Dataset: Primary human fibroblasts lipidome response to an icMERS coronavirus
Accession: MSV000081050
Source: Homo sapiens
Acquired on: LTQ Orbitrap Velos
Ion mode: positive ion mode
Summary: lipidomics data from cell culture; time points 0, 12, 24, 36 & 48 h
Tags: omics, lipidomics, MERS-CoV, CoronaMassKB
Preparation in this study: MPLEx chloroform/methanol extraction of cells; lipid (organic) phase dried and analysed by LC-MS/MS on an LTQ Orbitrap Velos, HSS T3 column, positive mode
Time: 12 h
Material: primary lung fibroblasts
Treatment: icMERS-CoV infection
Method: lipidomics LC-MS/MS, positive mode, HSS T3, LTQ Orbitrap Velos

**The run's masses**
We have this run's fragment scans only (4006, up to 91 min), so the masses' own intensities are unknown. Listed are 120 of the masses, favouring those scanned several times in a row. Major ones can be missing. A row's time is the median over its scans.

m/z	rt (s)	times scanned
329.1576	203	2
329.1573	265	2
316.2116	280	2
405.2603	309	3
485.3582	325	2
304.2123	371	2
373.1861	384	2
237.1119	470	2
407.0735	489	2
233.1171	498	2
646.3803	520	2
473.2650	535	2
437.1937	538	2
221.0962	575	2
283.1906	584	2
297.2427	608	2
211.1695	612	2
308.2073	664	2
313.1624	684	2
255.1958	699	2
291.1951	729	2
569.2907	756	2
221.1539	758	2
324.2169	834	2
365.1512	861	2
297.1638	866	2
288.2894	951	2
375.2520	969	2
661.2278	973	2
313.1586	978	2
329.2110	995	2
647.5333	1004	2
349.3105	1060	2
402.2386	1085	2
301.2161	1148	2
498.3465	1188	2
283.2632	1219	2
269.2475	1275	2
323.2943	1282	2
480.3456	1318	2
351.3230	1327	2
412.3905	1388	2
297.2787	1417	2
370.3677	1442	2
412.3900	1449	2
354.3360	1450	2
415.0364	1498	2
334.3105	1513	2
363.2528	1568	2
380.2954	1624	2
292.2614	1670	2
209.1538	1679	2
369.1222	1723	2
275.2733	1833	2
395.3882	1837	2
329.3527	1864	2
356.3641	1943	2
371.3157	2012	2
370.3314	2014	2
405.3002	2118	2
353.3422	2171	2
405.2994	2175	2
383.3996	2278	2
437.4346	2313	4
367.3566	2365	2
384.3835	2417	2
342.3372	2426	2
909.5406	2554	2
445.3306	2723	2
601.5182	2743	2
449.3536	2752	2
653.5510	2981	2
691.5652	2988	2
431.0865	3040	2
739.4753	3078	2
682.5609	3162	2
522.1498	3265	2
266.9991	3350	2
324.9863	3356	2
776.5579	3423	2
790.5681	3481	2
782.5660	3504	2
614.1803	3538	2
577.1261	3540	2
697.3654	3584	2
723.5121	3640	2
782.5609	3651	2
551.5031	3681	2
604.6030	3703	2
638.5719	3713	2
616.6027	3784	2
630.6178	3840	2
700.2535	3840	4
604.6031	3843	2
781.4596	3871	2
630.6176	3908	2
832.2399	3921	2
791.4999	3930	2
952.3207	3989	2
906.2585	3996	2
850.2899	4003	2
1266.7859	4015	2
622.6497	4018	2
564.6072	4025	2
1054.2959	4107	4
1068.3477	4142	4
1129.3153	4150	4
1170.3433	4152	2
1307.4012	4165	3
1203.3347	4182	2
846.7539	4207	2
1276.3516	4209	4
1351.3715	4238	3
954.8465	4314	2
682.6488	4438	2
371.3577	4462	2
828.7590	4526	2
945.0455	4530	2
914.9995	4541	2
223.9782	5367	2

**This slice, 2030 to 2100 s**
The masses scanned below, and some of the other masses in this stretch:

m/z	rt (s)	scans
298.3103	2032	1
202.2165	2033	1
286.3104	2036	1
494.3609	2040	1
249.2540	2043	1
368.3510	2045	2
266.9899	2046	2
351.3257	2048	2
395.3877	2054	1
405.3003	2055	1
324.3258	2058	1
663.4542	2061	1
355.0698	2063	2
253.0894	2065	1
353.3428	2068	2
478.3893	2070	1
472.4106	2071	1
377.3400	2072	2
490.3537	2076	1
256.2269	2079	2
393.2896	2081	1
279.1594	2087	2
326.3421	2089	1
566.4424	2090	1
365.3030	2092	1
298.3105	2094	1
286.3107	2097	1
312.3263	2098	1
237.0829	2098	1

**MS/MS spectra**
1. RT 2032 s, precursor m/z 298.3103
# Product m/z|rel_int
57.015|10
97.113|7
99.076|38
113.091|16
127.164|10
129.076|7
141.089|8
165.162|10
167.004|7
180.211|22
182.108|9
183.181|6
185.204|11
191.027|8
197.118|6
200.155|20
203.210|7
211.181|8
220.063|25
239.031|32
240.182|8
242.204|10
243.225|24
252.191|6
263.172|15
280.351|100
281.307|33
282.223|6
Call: Tentative composition C19H40NO+. Some main peaks are unassigned, so the spectrum may be mixed.

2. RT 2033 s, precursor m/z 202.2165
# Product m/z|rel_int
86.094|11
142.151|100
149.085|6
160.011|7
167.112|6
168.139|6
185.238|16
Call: Tentative composition C12H28NO+. Some main peaks are unassigned, so the spectrum may be mixed.

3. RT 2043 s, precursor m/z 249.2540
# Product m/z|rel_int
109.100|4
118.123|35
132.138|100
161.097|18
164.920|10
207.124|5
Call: Small ions: 132.138 C7H18NO+, 118.123 C6H16NO+. No formula scored well. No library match.

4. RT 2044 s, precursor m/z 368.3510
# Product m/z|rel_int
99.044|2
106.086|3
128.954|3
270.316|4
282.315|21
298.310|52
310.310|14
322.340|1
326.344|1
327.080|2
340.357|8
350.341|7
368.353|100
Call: Ion formula C23H46NO2+; adduct and structure open.
Fragment ions:
  106.086 C4H12NO2+
  270.316 C18H40N+ (loss of C5H6O2)
  282.315 C19H40N+ (loss of C4H6O2)
  298.310 C19H40NO+ (loss of C4H6O)
  310.310 C20H40NO+ (loss of C3H6O)
  340.357 C22H46NO+ (loss of CO)
  350.341 C23H44NO+ (loss of H2O)
  368.353 C23H46NO2+ precursor

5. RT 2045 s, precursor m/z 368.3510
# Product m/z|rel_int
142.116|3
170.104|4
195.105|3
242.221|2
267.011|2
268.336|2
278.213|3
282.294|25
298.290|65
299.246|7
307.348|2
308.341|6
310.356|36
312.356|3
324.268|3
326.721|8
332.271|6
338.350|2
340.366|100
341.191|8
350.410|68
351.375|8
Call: Ion formula C23H46NO2+; adduct and structure open. This scan alone may not settle the call. Some main peaks are unassigned, so the spectrum may be mixed.

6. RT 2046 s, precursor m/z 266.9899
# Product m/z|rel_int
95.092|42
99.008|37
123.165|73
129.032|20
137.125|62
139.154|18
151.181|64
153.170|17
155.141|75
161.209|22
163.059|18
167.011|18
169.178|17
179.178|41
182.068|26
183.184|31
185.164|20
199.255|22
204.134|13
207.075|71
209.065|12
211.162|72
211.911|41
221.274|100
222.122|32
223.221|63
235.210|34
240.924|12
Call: Reads as inorganic or metal-containing ion. This scan alone may not settle the call.

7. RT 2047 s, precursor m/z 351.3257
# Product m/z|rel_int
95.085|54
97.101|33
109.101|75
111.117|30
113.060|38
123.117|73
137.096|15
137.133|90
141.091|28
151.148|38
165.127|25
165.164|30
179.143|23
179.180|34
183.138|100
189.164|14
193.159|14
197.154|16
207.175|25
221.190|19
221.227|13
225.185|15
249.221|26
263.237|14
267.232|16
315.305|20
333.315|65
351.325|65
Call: Ion formula C23H43O2+; adduct and structure open.
Fragment ions:
  95.085 C7H11+
  97.101 C7H13+
  109.101 C8H13+
  111.117 C8H15+
  113.060 C6H9O2+
  123.117 C9H15+
  137.096 C9H13O+
  137.133 C10H17+
  141.091 C8H13O2+
  151.148 C11H19+
  165.127 C11H17O+
  165.164 C12H21+
  179.143 C12H19O+
  179.180 C13H23+
  183.138 C11H19O2+
  189.164 C14H21+
  193.159 C13H21O+
  197.154 C12H21O2+
  207.175 C14H23O+
  221.190 C15H25O+
  221.227 C16H29+
  225.185 C14H25O2+
  249.221 C17H29O+
  263.237 C18H31O+ (loss of C5H12O)
  267.232 C17H31O2+ (loss of C6H12)
  315.305 C23H39+ (loss of 2 H2O)
  333.315 C23H41O+ (loss of H2O)
  351.325 C23H43O2+ precursor

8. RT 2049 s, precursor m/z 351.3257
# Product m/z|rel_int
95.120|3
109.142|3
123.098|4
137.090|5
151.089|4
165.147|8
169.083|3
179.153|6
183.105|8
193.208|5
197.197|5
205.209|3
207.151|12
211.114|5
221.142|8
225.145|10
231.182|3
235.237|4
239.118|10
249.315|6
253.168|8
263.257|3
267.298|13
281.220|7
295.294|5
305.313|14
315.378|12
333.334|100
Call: Ion formula C23H43O2+; adduct and structure open. This scan alone may not settle the call. Some main peaks are unassigned, so the spectrum may be mixed.

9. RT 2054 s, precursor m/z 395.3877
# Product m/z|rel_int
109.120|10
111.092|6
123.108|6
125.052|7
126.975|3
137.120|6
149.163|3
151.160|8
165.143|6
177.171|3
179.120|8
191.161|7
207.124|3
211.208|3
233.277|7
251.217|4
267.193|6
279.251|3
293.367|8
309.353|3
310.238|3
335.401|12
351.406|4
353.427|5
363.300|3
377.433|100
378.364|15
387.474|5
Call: Ion formula C26H51O2+; adduct and structure open. This scan alone may not settle the call. Some main peaks are unassigned, so the spectrum may be mixed.

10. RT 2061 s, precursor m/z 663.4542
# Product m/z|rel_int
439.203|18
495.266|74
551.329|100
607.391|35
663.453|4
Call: Likely Tris(2,4-di-tert-butylphenyl)phosphate, CC(C)(C)c1ccc(OP(=O)(Oc2ccc(C(C)(C)C)cc2C(C)(C)C)Oc2ccc(C(C)(C)C)cc2C(C)(C)C)c(C(C)(C)C)c1 (C42H63O4P, [M+H]+). Class: Organic phosphoric acids and derivatives.
Candidates for C42H63O4P [M+H]+, with the chance of each:
  Tris(2,4-di-tert-butylphenyl)phosphate, CC(C)(C)c1ccc(OP(=O)(Oc2ccc(C(C)(C)C)cc2C(C)(C)C)Oc2ccc(C(C)(C)C)cc2C(C)(C)C)c(C(C)(C)C)c1 0.80
  tris(3,5-ditert-butylphenyl) phosphate, CC(C)(C)c1cc(OP(=O)(Oc2cc(C(C)(C)C)cc(C(C)(C)C)c2)Oc2cc(C(C)(C)C)cc(C(C)(C)C)c2)cc(C(C)(C)C)c1 0.04
  not listed 0.16
Fragment ions:
  439.203 C26H32O4P+
  495.266 C30H40O4P+
  551.329 C34H48O4P+
  607.391 C38H56O4P+ (loss of C4H8)
  663.453 C42H64O4P+ precursor

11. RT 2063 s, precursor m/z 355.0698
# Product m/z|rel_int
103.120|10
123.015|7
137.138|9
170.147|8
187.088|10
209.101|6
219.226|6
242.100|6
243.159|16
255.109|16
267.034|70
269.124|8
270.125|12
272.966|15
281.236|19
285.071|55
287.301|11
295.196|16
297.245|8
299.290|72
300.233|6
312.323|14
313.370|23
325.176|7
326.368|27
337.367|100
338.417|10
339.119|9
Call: Reads as siloxane background ion. This scan alone may not settle the call.

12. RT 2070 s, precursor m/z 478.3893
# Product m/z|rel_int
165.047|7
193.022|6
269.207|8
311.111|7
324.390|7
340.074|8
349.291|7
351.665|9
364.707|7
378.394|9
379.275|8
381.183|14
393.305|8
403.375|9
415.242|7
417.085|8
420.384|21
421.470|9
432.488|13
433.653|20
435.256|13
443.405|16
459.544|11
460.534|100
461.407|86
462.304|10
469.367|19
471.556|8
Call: Tentative composition C29H52NO4+. Some main peaks are unassigned, so the spectrum may be mixed.

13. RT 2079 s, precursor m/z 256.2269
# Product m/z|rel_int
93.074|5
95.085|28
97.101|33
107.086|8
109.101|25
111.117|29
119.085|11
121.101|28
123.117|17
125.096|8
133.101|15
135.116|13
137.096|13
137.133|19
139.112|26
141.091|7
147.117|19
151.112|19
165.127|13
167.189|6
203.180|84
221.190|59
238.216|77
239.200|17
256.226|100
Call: Ion formula C15H30NO2+; adduct and structure open.
Fragment ions:
  95.085 C7H11+
  97.101 C7H13+
  107.086 C8H11+
  109.101 C8H13+
  111.117 C8H15+
  119.085 C9H11+
  121.101 C9H13+
  123.117 C9H15+
  125.096 C8H13O+
  133.101 C10H13+
  135.116 C10H15+
  137.096 C9H13O+
  137.133 C10H17+
  139.112 C9H15O+
  141.091 C8H13O2+
  203.180 C15H23+ (loss of 2 H2O + NH3)
  221.190 C15H25O+ (loss of H2O + NH3)
  238.216 C15H28NO+ (loss of H2O)
  239.200 C15H27O2+ (loss of NH3)
  256.226 C15H30NO2+ precursor

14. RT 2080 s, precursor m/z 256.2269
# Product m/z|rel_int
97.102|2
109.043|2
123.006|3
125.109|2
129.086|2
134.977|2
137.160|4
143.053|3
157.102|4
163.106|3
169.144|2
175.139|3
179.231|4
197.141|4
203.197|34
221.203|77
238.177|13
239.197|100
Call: Ion formula C15H30NO2+; adduct and structure open. This scan alone may not settle the call. Some main peaks are unassigned, so the spectrum may be mixed.

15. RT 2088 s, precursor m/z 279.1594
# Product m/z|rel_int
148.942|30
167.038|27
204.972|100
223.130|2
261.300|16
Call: Ion formula C16H23O4+; adduct and structure open. This scan alone may not settle the call. Some main peaks are unassigned, so the spectrum may be mixed.

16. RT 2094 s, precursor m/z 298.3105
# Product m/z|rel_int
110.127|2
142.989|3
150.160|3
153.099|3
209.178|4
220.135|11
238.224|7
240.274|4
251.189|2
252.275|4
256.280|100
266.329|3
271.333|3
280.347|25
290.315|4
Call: Ion formula C19H40NO+; adduct and structure open. Some main peaks are unassigned, so the spectrum may be mixed.

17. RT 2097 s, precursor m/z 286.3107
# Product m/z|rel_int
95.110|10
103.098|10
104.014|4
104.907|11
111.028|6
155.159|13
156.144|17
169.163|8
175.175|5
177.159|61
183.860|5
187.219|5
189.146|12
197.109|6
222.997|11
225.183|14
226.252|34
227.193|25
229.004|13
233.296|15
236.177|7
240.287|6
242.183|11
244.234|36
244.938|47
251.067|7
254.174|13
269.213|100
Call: Tentative composition C18H40NO+. Some main peaks are unassigned, so the spectrum may be mixed.

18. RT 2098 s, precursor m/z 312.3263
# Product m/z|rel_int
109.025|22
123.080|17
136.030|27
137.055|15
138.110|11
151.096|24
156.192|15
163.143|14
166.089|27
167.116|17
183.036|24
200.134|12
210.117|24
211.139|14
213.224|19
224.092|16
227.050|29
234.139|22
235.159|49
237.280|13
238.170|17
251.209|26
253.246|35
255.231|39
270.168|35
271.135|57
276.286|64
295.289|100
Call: Tentative composition C20H42NO+. Some main peaks are unassigned, so the spectrum may be mixed.

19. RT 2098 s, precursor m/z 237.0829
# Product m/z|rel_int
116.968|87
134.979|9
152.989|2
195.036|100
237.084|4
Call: Reads as inorganic or metal-containing ion.

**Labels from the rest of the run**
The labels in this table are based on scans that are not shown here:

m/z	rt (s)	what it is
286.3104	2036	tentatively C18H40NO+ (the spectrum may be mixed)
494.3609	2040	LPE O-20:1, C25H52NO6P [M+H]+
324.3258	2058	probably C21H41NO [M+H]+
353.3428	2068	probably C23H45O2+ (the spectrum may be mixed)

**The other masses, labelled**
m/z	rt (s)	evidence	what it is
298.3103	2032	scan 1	tentatively C19H40NO+ (the spectrum may be mixed)
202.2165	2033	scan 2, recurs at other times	tentatively C12H28NO+ (the spectrum may be mixed) (perhaps background, or a peak's tail)
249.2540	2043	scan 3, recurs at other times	no label (perhaps background, or a peak's tail)
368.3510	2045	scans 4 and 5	C23H46NO2+
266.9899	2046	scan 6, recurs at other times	probably an inorganic or metal-containing ion (perhaps background, or a peak's tail)
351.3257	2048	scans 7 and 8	C23H43O2+
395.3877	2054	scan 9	probably C26H51O2+ (the spectrum may be mixed)
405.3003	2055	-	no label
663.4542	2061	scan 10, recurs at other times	likely Tris(2,4-di-tert-butylphenyl)phosphate, C42H63O4P [M+H]+, usually a lab contaminant (perhaps background, or a peak's tail)
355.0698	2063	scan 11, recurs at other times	probably a siloxane background ion (perhaps background, or a peak's tail)
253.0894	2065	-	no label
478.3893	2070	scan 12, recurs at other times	tentatively C29H52NO4+ (the spectrum may be mixed) (perhaps background, or a peak's tail)
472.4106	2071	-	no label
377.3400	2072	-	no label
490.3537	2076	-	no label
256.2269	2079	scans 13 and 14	C15H30NO2+
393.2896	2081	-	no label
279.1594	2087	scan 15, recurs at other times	probably C16H23O4+ (the spectrum may be mixed) (perhaps background, or a peak's tail)
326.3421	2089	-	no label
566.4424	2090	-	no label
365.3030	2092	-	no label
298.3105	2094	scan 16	probably C19H40NO+ (the spectrum may be mixed)
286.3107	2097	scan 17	tentatively C18H40NO+ (the spectrum may be mixed)
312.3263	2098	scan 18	tentatively C20H42NO+ (the spectrum may be mixed)
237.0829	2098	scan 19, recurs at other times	probably an inorganic or metal-containing ion (perhaps background, or a peak's tail)